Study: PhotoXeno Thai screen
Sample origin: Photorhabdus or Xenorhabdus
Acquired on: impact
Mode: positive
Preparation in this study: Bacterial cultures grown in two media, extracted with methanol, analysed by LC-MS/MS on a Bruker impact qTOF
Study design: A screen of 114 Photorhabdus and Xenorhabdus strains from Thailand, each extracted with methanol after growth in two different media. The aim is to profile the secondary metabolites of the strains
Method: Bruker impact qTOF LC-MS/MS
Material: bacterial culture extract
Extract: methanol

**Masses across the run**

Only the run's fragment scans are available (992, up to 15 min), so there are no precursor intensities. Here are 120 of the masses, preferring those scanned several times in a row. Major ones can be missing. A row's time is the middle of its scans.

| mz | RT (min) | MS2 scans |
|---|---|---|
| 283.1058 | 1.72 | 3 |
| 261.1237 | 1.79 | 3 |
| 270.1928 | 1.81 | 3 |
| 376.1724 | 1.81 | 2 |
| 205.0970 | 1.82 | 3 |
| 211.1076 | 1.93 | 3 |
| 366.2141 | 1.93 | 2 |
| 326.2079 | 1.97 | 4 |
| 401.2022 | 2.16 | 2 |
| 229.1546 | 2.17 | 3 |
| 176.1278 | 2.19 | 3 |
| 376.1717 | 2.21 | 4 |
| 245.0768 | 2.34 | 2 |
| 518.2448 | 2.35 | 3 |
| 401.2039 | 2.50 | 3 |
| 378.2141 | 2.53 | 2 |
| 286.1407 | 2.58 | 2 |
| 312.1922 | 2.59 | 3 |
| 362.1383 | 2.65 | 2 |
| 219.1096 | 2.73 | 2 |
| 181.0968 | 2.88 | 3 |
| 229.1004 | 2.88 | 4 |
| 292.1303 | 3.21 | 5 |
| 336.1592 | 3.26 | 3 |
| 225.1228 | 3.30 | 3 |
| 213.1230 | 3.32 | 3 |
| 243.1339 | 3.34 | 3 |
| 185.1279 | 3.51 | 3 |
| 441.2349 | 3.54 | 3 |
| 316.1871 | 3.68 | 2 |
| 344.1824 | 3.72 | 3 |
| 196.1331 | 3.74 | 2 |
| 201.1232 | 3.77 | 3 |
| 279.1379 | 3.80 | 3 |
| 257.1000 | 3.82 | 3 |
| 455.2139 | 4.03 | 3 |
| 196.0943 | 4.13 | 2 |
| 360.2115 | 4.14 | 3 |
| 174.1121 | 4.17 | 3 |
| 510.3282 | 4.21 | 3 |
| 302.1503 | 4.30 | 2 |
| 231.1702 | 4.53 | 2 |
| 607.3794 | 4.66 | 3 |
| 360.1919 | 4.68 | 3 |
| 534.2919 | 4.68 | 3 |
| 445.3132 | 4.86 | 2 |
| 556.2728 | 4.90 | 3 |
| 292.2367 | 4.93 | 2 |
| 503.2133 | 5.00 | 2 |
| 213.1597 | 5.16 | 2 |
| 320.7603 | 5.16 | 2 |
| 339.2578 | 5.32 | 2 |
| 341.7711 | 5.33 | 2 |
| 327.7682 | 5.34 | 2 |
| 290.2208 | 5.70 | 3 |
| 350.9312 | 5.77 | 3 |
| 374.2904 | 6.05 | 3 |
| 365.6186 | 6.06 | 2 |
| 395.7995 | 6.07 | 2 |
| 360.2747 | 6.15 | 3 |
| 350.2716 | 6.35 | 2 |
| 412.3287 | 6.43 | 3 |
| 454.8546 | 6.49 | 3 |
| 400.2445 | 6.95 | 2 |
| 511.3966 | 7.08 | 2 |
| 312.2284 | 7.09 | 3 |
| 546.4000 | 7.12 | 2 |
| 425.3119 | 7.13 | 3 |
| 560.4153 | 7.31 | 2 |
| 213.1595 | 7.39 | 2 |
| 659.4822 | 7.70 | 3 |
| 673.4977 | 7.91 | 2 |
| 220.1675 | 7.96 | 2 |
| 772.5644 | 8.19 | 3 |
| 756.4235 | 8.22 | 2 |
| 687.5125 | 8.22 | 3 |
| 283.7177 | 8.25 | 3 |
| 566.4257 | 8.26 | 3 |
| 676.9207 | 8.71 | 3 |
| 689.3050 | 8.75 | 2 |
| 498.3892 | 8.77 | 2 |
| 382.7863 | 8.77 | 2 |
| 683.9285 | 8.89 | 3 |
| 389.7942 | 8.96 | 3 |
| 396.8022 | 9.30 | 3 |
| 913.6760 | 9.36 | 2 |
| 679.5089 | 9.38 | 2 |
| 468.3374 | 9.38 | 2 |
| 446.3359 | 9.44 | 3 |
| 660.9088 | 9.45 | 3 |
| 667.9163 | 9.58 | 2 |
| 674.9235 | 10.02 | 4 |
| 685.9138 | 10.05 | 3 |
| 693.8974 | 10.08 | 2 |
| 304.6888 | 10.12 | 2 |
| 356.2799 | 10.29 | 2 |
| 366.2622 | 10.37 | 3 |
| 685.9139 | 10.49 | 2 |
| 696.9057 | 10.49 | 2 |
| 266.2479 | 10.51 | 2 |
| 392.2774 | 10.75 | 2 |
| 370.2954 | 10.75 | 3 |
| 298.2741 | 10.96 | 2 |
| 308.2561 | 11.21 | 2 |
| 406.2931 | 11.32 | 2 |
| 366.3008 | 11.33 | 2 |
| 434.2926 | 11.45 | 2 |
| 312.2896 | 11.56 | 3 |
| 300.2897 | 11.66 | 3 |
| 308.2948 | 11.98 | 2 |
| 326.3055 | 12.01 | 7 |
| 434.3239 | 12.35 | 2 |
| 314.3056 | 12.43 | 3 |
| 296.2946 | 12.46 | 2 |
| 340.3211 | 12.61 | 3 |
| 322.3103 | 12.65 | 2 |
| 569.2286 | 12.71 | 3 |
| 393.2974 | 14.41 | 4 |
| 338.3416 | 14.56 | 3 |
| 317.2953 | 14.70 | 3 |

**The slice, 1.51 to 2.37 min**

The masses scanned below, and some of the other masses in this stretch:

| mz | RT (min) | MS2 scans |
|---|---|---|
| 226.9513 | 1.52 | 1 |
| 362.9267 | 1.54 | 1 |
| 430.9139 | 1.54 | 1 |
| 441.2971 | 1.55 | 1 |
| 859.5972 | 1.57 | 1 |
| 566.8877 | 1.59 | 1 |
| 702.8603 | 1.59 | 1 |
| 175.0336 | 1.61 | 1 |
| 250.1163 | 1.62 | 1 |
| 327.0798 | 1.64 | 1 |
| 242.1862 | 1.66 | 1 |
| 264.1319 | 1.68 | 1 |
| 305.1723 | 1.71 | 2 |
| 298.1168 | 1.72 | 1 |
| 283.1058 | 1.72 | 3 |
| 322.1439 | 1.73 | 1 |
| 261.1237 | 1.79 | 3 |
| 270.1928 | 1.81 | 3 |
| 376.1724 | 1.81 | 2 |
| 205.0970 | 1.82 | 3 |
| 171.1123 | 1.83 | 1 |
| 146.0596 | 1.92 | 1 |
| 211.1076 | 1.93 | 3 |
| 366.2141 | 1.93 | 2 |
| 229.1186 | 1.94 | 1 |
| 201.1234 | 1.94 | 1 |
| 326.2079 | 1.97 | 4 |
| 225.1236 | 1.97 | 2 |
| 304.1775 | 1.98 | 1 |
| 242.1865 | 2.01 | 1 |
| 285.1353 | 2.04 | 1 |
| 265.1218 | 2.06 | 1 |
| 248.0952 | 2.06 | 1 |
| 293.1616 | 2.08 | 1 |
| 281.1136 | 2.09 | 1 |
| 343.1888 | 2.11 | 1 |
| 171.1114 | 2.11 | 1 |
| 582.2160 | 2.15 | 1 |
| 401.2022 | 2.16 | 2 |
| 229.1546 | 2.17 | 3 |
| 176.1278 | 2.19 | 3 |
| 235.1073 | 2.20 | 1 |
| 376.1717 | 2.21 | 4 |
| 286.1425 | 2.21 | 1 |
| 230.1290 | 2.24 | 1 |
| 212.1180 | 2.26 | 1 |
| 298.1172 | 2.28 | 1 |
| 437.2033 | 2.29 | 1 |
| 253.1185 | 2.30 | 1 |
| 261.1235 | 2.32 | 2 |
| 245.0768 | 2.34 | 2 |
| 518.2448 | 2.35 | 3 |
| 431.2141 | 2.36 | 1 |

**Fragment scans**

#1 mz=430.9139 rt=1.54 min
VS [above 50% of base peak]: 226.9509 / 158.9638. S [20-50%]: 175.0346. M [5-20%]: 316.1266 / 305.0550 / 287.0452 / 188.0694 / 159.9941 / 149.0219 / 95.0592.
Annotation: Reads as salt cluster ion. This scan alone may not settle the call.

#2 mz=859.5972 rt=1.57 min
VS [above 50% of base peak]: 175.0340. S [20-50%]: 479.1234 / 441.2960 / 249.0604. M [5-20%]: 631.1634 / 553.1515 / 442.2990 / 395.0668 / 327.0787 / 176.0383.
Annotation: Composition C52H84NaO8+; not identified further. This scan alone may not settle the call.
Peak formulas, by exact mass:
175.0340 C8H8NaO3+
249.0604 C9H13O8+
Chance of each structure for C26H42O4 [2M+Na]+:
Diisononyl phthalate, CC(C)CCCCCCOC(=O)c1ccccc1C(=O)OCCCCCCC(C)C 29%
Dinonyl phthalate, CCCCCCCCCOC(=O)c1ccccc1C(=O)OCCCCCCCCC 5%
bis(2-ethylheptyl) benzene-1,2-dicarboxylate, CCCCCC(CC)COC(=O)c1ccccc1C(=O)OCC(CC)CCCCC 4%
bis(2,6-dimethylheptyl) benzene-1,2-dicarboxylate, CC(C)CCCC(C)COC(=O)c1ccccc1C(=O)OCC(C)CCCC(C)C 4%
Di(2,6-dimethyl-4-heptyl) phthalate, CC(C)CC(CC(C)C)OC(=O)c1ccccc1C(=O)OC(CC(C)C)CC(C)C 3%
none of these 55%

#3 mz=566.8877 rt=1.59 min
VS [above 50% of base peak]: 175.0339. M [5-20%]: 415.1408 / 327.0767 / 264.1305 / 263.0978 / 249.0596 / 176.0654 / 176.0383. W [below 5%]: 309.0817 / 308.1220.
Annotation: Reads as salt cluster ion. This scan alone may not settle the call.

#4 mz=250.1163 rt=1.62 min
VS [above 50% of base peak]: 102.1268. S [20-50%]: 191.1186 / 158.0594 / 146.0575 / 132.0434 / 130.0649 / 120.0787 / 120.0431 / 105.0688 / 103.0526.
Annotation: Tentative formulas, best first: C12H16N3O3+ 0.53. Under C12H16N3O3+: assigned ions: 191.1186 C11H15N2O+, 158.0594 C10H8NO+, 146.0575 C9H8NO+, 132.0434 C8H6NO+, 130.0649 C9H8N+, 120.0787 C8H10N+, 120.0431 C7H6NO+, 105.0688 C8H9+, 103.0526 C8H7+. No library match.

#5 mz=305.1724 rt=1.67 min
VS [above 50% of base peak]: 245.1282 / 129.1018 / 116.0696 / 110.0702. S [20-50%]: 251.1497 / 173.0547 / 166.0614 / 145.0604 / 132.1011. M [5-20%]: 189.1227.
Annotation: By mass alone: 116.0696 C5H10NO2+. No formula scored well. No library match.

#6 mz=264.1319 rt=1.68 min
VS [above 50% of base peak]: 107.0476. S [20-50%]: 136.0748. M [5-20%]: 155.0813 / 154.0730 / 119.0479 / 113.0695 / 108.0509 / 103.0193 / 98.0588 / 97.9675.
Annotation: Tentative formulas, best first: C13H18N3O3+ 0.51. Top candidate: [M+H]+ of C13H17N3O3. Under C13H18N3O3+: assigned ions: 155.0813 C7H11N2O2+, 136.0748 C8H10NO+, 119.0479 C8H7O+, 113.0695 C5H9N2O+, 107.0476 C7H7O+, 98.0588 C5H8NO+. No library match.

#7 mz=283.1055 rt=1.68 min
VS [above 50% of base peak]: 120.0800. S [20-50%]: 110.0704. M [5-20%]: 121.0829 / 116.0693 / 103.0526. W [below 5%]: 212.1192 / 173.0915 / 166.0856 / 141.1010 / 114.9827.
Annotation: Likely cyclo(tyrosyl-prolyl), O=C1NC(Cc2ccc(O)cc2)C(=O)N2CCCC12 or a close isomer (C14H16N2O3, [M+Na]+). This ion alone may not settle the call.
Peak formulas, by exact mass:
116.0693 C5H10NO2+
120.0800 C8H10N+
141.1010 C7H13N2O+
166.0856 C9H12NO2+

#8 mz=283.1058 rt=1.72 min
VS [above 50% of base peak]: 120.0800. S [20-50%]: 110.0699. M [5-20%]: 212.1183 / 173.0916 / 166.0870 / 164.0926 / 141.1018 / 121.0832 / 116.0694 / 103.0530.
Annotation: Likely cyclo(tyrosyl-prolyl), O=C1NC(Cc2ccc(O)cc2)C(=O)N2CCCC12 or a close isomer (C14H16N2O3, [M+Na]+). This ion alone may not settle the call.
Peak formulas, by exact mass:
116.0694 C5H10NO2+
120.0800 C8H10N+
141.1018 C7H13N2O+
166.0870 C9H12NO2+

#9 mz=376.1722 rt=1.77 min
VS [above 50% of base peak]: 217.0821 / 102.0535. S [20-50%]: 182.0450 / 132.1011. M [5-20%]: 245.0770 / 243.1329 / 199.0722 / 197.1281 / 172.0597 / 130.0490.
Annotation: Ion C15H26N3O8+, likely [M+H]+ of C15H25N3O8; structure open. Class: Polypeptides.
Peak formulas, by exact mass:
102.0535 C4H8NO2+
130.0490 C5H8NO3+
132.1011 C6H14NO2+
172.0597 C7H10NO4+
182.0450 C8H8NO4+
197.1281 C10H17N2O2+
243.1329 C11H19N2O4+
Chance of each structure for C15H25N3O8 [M+H]+:
Asp-Glu-Ile, CCC(C)C(NC(=O)C(CCC(=O)O)NC(=O)C(N)CC(=O)O)C(=O)O 7%
Asp-Glu-Leu, CC(C)CC(NC(=O)C(CCC(=O)O)NC(=O)C(N)CC(=O)O)C(=O)O 6%
none of these 87%

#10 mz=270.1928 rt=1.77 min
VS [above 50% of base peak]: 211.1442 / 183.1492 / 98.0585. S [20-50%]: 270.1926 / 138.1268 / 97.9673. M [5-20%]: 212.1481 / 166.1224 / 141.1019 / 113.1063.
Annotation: Tentatively cyclo(L-Leu-Arg), CC(C)CC1NC(=O)C(CCCNC(=N)N)NC1=O or a related isomer (C12H23N5O2, [M+H]+). Class: Carboxylic acids and derivatives.
Peak formulas, by exact mass:
98.0585 C5H8NO+
113.1063 C6H13N2+
138.1268 C9H16N+
141.1019 C7H13N2O+
166.1224 C10H16NO+
183.1492 C10H19N2O+
211.1442 C11H19N2O2+
270.1926 precursor
Chance of each structure for C12H23N5O2 [M+H]+:
cyclo(L-Leu-Arg), CC(C)CC1NC(=O)C(CCCNC(=N)N)NC1=O 44%
CCC(C)C1NC(=O)C(CCCNC(=N)N)NC1=O (in silico) 7%
none of these 49%

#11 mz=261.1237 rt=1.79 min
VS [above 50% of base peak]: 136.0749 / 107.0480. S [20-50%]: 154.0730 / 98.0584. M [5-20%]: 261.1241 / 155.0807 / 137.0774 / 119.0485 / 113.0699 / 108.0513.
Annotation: Comes out with scan 7, and together they fit one molecule, C14H16N2O3, as [M+Na]+ there and [M+H]+ here. Level 2: cyclo(tyrosyl-prolyl) | C14H16N2O3 | [M+H]+ | O=C1C(Cc2ccc(O)cc2)N=C(O)C2CCCN12.
Peak formulas, by exact mass:
98.0584 C5H8NO+
107.0480 C7H7O+ hydroxybenzyl
113.0699 C5H9N2O+
119.0485 C8H7O+
136.0749 C8H10NO+ tyrosine immonium
155.0807 C7H11N2O2+ (piece *C1N=C(O)C2CCCN2C1=O)
261.1241 precursor

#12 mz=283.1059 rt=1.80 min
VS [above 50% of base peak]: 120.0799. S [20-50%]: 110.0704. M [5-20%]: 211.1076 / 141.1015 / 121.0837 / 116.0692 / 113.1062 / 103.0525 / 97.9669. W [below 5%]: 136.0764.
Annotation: Likely cyclo(tyrosyl-prolyl), O=C1NC(Cc2ccc(O)cc2)C(=O)N2CCCC12 or a close isomer (C14H16N2O3, [M+Na]+). Class: Carboxylic acids and derivatives. This ion alone may not settle the call.
Peak formulas, by exact mass:
113.1062 C6H13N2+
116.0692 C5H10NO2+
120.0799 C8H10N+
136.0764 C8H10NO+
141.1015 C7H13N2O+

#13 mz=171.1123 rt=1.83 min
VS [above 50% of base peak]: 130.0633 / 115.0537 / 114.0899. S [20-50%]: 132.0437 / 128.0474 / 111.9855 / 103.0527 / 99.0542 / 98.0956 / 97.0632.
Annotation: Ion formula probably C8H15N2O2+. Much of the strong signal is not assigned to this ion.

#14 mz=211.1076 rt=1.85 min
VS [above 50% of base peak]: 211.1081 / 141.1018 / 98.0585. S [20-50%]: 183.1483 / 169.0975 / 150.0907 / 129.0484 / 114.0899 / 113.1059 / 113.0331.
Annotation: Ion formula probably C10H15N2O3+. This scan alone may not settle the call.
Peak formulas, by exact mass:
98.0585 C5H8NO+
113.0331 C4H5N2O2+
113.1059 C6H13N2+
114.0899 C6H12NO+
141.1018 C7H13N2O+
150.0907 C9H12NO+
169.0975 C8H13N2O2+
211.1081 precursor

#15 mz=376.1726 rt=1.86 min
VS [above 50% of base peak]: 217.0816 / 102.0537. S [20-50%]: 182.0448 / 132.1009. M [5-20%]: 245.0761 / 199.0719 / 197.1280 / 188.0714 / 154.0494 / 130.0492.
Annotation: Ion C15H26N3O8+, likely [M+H]+ of C15H25N3O8; structure open. Class: Polypeptides.
Peak formulas, by exact mass:
102.0537 C4H8NO2+
130.0492 C5H8NO3+
132.1009 C6H14NO2+
154.0494 C7H8NO3+
182.0448 C8H8NO4+
188.0714 C11H10NO2+
197.1280 C10H17N2O2+
217.0816 C8H13N2O5+
245.0761 C9H13N2O6+
Chance of each structure for C15H25N3O8 [M+H]+:
Asp-Glu-Ile, CCC(C)C(NC(=O)C(CCC(=O)O)NC(=O)C(N)CC(=O)O)C(=O)O 7%
Asp-Glu-Leu, CC(C)CC(NC(=O)C(CCC(=O)O)NC(=O)C(N)CC(=O)O)C(=O)O 6%
none of these 87%

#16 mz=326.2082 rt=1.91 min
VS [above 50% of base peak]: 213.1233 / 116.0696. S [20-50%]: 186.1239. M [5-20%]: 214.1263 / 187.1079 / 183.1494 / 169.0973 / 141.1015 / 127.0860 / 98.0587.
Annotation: Ion C16H28N3O4+, likely [M+H]+ of C16H27N3O4; structure open. This scan alone may not settle the call.
Peak formulas, by exact mass:
98.0587 C5H8NO+
116.0696 C5H10NO2+
127.0860 C6H11N2O+
141.1015 C7H13N2O+
169.0973 C8H13N2O2+
183.1494 C10H19N2O+
187.1079 C8H15N2O3+
213.1233 C10H17N2O3+
Chance of each structure for C16H27N3O4 [M+H]+:
Ile-Pro-Pro, CCC(C)C(N)C(=O)N1CCCC1C(=O)N1CCCC1C(=O)O 20%
Leu-Pro-Pro, CC(C)CC(N)C(=O)N1CCCC1C(=O)N1CCCC1C(=O)O 15%
none of these 65%

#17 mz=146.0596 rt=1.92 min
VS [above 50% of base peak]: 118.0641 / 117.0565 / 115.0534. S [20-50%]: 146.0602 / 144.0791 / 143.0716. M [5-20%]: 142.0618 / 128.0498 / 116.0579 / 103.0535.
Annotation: Composition C9H8NO+; not identified further. This scan alone may not settle the call.
Peak formulas, by exact mass:
103.0535 C8H7+
118.0641 C8H8N+
128.0498 C9H6N+
146.0602 precursor

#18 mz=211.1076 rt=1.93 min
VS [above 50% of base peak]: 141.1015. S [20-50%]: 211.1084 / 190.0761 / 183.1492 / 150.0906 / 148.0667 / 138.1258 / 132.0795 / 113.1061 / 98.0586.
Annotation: Ion formula probably C10H15N2O3+. This scan alone may not settle the call.
Peak formulas, by exact mass:
98.0586 C5H8NO+
113.1061 C6H13N2+
132.0795 C9H10N+
141.1015 C7H13N2O+
150.0906 C9H12NO+
211.1084 precursor

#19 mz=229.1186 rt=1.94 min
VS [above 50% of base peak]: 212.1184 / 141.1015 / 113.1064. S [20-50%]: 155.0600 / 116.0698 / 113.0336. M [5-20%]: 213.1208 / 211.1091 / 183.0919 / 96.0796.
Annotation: Ion C10H17N2O4+, likely [M+H]+ of C10H16N2O4; structure open.
Peak formulas, by exact mass:
96.0796 C6H10N+
113.0336 C4H5N2O2+
113.1064 C6H13N2+
116.0698 C5H10NO2+
141.1015 C7H13N2O+

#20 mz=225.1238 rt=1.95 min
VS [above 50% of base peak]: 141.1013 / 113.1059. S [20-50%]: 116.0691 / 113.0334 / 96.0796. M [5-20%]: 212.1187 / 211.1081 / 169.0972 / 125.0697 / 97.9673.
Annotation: Ion formula probably C11H17N2O3+. This scan alone may not settle the call.
Peak formulas, by exact mass:
96.0796 C6H10N+
113.0334 C4H5N2O2+
113.1059 C6H13N2+
116.0691 C5H10NO2+
125.0697 C6H9N2O+
141.1013 C7H13N2O+
169.0972 C8H13N2O2+
211.1081 C10H15N2O3+

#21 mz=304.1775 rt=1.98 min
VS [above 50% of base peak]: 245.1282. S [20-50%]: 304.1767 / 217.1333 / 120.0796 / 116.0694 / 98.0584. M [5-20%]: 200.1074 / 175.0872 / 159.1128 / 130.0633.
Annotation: Likely N=C(N)NCCCC1NC(=O)C(Cc2ccccc2)NC1=O or a close isomer (C15H21N5O2, [M+H]+).
Peak formulas, by exact mass:
98.0584 C5H8NO+
116.0694 C5H10NO2+
120.0796 C8H10N+
130.0633 C9H8N+
159.1128 C7H15N2O2+
175.0872 C10H11N2O+
200.1074 C13H14NO+
217.1333 C13H17N2O+
245.1282 C14H17N2O2+
304.1767 precursor

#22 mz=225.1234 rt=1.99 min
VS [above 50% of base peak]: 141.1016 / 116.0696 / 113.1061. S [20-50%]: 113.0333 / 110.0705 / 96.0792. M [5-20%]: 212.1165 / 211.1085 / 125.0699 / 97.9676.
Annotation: Ion formula probably C11H17N2O3+. This scan alone may not settle the call.
Peak formulas, by exact mass:
96.0792 C6H10N+
113.0333 C4H5N2O2+
113.1061 C6H13N2+
116.0696 C5H10NO2+
125.0699 C6H9N2O+
141.1016 C7H13N2O+
211.1085 C10H15N2O3+

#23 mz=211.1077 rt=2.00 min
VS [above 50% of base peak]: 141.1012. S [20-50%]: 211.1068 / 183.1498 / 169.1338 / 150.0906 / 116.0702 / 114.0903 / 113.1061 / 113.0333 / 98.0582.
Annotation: Ion formula probably C10H15N2O3+. This scan alone may not settle the call.
Peak formulas, by exact mass:
98.0582 C5H8NO+
113.0333 C4H5N2O2+
113.1061 C6H13N2+
114.0903 C6H12NO+
116.0702 C5H10NO2+
141.1012 C7H13N2O+
150.0906 C9H12NO+
211.1068 precursor

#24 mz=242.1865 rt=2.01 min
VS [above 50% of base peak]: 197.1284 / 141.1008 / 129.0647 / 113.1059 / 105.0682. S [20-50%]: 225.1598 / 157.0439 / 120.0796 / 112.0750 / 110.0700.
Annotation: Ion formula probably C12H24N3O2+. This scan alone may not settle the call.
Peak formulas, by exact mass:
105.0682 C8H9+
110.0700 C5H8N3+
112.0750 C6H10NO+
113.1059 C6H13N2+
120.0796 C8H10N+
129.0647 C5H9N2O2+
141.1008 C7H13N2O+
197.1284 C10H17N2O2+
225.1598 C12H21N2O2+

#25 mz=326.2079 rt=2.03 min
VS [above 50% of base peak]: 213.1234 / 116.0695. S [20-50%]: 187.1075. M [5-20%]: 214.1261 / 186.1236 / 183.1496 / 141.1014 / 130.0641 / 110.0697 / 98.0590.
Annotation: Tentatively Ile-Pro-Pro, CCC(C)C(N)C(=O)N1CCCC1C(=O)N1CCCC1C(=O)O or a related isomer (C16H27N3O4, [M+H]+).
Peak formulas, by exact mass:
98.0590 C5H8NO+
110.0697 C5H8N3+
116.0695 C5H10NO2+
130.0641 C9H8N+
141.1014 C7H13N2O+
183.1496 C10H19N2O+
186.1236 C8H16N3O2+
187.1075 C8H15N2O3+
213.1234 C10H17N2O3+
Chance of each structure for C16H27N3O4 [M+H]+:
Ile-Pro-Pro, CCC(C)C(N)C(=O)N1CCCC1C(=O)N1CCCC1C(=O)O 38%
Leu-Pro-Pro, CC(C)CC(N)C(=O)N1CCCC1C(=O)N1CCCC1C(=O)O 30%
none of these 32%

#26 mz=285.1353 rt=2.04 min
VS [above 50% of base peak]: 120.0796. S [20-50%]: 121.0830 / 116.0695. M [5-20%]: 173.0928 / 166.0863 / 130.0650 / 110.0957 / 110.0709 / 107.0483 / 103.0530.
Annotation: By mass alone: 116.0695 C5H10NO2+. Tentative formulas, best first: C12H21N4O2S+ 0.12. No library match.

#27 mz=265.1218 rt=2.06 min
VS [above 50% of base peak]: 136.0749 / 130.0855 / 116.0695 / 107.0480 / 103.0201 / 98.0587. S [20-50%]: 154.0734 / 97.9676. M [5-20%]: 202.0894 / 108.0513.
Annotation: Ion C10H21N2O4S+, likely [M+H]+ of C10H20N2O4S; structure open.
Peak formulas, by exact mass:
97.9676 C3NOS+
98.0587 C5H8NO+
103.0201 C4H7OS+
107.0480 C7H7O+
116.0695 C5H10NO2+
130.0855 C6H12NO2+
136.0749 C8H10NO+
202.0894 C9H16NO2S+

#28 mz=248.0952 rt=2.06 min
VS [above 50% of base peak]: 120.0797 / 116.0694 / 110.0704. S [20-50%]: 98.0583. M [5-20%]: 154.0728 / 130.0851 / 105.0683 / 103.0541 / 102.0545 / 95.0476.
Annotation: Appears at about the same time as scan 27, and together they fit one molecule, C10H20N2O4S, as [M+H]+ there and [M+H-NH3]+ here. Without that clue: By mass alone: 116.0694 C5H10NO2+, 102.0545 C4H8NO2+. No formula scored well. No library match.

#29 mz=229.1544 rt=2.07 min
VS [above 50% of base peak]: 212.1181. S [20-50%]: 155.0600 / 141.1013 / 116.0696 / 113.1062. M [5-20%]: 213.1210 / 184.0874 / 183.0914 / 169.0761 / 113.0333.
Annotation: Ion formula probably C11H21N2O3+. This scan alone may not settle the call. Much of the strong signal is not assigned to this ion.

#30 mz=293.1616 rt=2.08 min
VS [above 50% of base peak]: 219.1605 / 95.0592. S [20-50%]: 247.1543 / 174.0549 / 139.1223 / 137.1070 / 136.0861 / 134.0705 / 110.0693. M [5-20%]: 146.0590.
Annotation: Precursor loses CH2O2 to 247.1543, C2H2O3 to 219.1605. Tentative formulas, best first: C14H21N4O3+ 0.17. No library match.

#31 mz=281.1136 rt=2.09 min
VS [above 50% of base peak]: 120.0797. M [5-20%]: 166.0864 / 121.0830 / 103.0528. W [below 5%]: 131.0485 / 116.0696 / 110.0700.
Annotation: Tentatively beta-aspartyl-phenylalanine, NC(CC(=O)NC(Cc1ccccc1)C(=O)O)C(=O)O (C13H16N2O5, [M+H]+).
Peak formulas, by exact mass:
103.0528 C8H7+
120.0797 C8H10N+
166.0864 C9H12NO2+
Chance of each structure for C13H16N2O5 [M+H]+:
beta-aspartyl-phenylalanine, NC(CC(=O)NC(Cc1ccccc1)C(=O)O)C(=O)O 54%
Asp-Phe, NC(CC(=O)O)C(=O)NC(Cc1ccccc1)C(=O)O 6%
none of these 40%

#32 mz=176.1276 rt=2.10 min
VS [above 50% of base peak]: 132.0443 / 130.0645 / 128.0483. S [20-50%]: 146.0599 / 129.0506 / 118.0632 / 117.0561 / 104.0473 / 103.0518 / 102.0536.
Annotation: Ion C8H18NO3+, likely [M+H]+ of C8H17NO3; structure open. Much of the strong signal is not assigned to this ion.

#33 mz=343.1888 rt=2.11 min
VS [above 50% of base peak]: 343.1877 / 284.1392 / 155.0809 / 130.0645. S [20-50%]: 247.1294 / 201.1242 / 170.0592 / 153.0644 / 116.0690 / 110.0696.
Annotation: By mass alone: 116.0690 C5H10NO2+. No formula scored well. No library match.

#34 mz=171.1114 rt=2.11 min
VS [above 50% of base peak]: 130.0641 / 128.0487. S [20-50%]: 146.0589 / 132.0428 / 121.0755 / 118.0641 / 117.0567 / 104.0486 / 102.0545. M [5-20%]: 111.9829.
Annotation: Ion formula probably C8H15N2O2+. Much of the strong signal is not assigned to this ion.

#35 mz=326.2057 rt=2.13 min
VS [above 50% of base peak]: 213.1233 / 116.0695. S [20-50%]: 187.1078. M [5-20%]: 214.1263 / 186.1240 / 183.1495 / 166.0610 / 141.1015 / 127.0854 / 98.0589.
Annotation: Tentatively Ile-Pro-Pro, CCC(C)C(N)C(=O)N1CCCC1C(=O)N1CCCC1C(=O)O or a related isomer (C16H27N3O4, [M+H]+).
Peak formulas, by exact mass:
98.0589 C5H8NO+
116.0695 C5H10NO2+
127.0854 C6H11N2O+
141.1015 C7H13N2O+
166.0610 C7H8N3O2+
183.1495 C10H19N2O+
187.1078 C8H15N2O3+
213.1233 C10H17N2O3+
Chance of each structure for C16H27N3O4 [M+H]+:
Ile-Pro-Pro, CCC(C)C(N)C(=O)N1CCCC1C(=O)N1CCCC1C(=O)O 38%
Leu-Pro-Pro, CC(C)CC(N)C(=O)N1CCCC1C(=O)N1CCCC1C(=O)O 30%
none of these 32%

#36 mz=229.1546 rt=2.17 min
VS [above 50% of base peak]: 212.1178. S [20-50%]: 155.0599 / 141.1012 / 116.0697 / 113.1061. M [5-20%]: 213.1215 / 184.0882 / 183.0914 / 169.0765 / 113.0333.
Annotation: Ion formula probably C11H21N2O3+. This scan alone may not settle the call. Much of the strong signal is not assigned to this ion.

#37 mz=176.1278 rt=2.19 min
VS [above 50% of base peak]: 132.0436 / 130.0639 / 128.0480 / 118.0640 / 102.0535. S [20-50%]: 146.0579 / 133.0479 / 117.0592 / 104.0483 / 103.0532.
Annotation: Ion C8H18NO3+, likely [M+H]+ of C8H17NO3; structure open. Much of the strong signal is not assigned to this ion.

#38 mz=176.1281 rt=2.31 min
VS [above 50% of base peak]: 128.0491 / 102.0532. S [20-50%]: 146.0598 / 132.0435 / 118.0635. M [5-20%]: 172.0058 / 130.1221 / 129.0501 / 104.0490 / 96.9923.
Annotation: Ion C8H18NO3+, likely [M+H]+ of C8H17NO3; structure open. Much of the strong signal is not assigned to this ion.

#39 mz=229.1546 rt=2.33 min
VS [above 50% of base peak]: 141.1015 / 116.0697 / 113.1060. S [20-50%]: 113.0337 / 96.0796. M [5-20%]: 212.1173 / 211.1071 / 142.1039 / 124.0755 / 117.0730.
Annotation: Ion C11H21N2O3+, likely [M+H]+ of C11H20N2O3; structure open. Class: Carboxylic acids and derivatives.
Peak formulas, by exact mass:
96.0796 C6H10N+
113.0337 C4H5N2O2+
113.1060 C6H13N2+
116.0697 C5H10NO2+
124.0755 C7H10NO+
141.1015 C7H13N2O+

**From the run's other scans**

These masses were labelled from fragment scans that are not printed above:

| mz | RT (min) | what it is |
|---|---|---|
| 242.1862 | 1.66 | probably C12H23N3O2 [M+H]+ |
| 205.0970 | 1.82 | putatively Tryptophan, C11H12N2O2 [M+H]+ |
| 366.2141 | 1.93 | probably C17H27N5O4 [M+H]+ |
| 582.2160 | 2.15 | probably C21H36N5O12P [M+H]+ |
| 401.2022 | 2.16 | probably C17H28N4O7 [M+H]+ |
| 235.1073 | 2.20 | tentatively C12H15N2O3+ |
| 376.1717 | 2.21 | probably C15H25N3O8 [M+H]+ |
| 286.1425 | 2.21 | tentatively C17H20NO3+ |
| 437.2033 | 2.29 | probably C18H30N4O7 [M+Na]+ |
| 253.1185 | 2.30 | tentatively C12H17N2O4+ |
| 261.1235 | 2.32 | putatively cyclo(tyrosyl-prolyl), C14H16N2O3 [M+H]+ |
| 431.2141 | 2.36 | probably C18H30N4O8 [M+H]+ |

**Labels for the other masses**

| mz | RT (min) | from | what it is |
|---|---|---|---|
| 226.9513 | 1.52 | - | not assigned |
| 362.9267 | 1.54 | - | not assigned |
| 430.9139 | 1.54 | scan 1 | probably a salt cluster ion |
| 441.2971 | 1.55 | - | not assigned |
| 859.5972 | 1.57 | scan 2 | probably C52H84NaO8+ |
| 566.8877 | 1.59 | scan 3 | probably a salt cluster ion |
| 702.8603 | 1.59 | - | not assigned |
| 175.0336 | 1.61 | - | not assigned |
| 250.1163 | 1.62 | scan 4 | not assigned |
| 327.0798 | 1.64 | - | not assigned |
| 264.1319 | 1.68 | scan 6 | not assigned |
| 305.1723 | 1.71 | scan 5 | not assigned |
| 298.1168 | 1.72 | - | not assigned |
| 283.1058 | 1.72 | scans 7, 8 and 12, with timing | probably [M+Na]+ of the molecule that gives 261.1237 (putatively cyclo(tyrosyl-prolyl)) |
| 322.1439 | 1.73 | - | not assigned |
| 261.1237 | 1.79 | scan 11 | putatively cyclo(tyrosyl-prolyl), C14H16N2O3 [M+H]+ |
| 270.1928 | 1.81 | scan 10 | tentatively cyclo(L-Leu-Arg) or an isomer, C12H23N5O2 [M+H]+ |
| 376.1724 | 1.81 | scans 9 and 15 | probably C15H25N3O8 [M+H]+ |
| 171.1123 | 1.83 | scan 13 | tentatively C8H15N2O2+ (the spectrum may be mixed) |
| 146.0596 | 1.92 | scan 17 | probably C9H8NO+ |
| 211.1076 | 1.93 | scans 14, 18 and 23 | tentatively C10H15N2O3+ |
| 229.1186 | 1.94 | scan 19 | probably C10H16N2O4 [M+H]+ |
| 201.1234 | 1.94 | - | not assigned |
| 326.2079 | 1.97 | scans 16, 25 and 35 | tentatively Ile-Pro-Pro or an isomer, C16H27N3O4 [M+H]+ |
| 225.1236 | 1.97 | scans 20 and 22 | tentatively C11H17N2O3+ |
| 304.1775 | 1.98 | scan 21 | likely N=C(N)NCCCC1NC(=O)C(Cc2ccccc2)NC1=O or an isomer, C15H21N5O2 [M+H]+ |
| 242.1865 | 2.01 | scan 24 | tentatively C12H24N3O2+ |
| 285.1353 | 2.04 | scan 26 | not assigned |
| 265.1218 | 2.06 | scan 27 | probably C10H20N2O4S [M+H]+ |
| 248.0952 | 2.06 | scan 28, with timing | probably [M+H-NH3]+ of the molecule that gives 265.1218 (C10H20N2O4S) |
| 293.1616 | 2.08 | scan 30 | not assigned |
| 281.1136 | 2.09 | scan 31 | tentatively beta-aspartyl-phenylalanine, C13H16N2O5 [M+H]+ |
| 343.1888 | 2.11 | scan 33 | not assigned |
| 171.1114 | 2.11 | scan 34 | tentatively C8H15N2O2+ (the spectrum may be mixed) |
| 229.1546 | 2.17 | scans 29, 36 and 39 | probably C11H20N2O3 [M+H]+ |
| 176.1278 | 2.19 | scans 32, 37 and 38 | probably C8H17NO3 [M+H]+ (the spectrum may be mixed) |
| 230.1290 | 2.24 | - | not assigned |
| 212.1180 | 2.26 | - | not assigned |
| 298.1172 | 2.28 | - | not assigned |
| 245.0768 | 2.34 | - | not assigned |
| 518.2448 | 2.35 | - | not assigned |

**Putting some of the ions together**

- At 1.79 min, 2 masses probably come from one molecule, putatively cyclo(tyrosyl-prolyl) (C14H16N2O3): 261.1237 [M+H]+ and 283.1058 [M+Na]+.
- At 2.06 min, 2 masses probably come from one molecule, C10H20N2O4S: 265.1218 [M+H]+ and 248.0952 [M+H-NH3]+.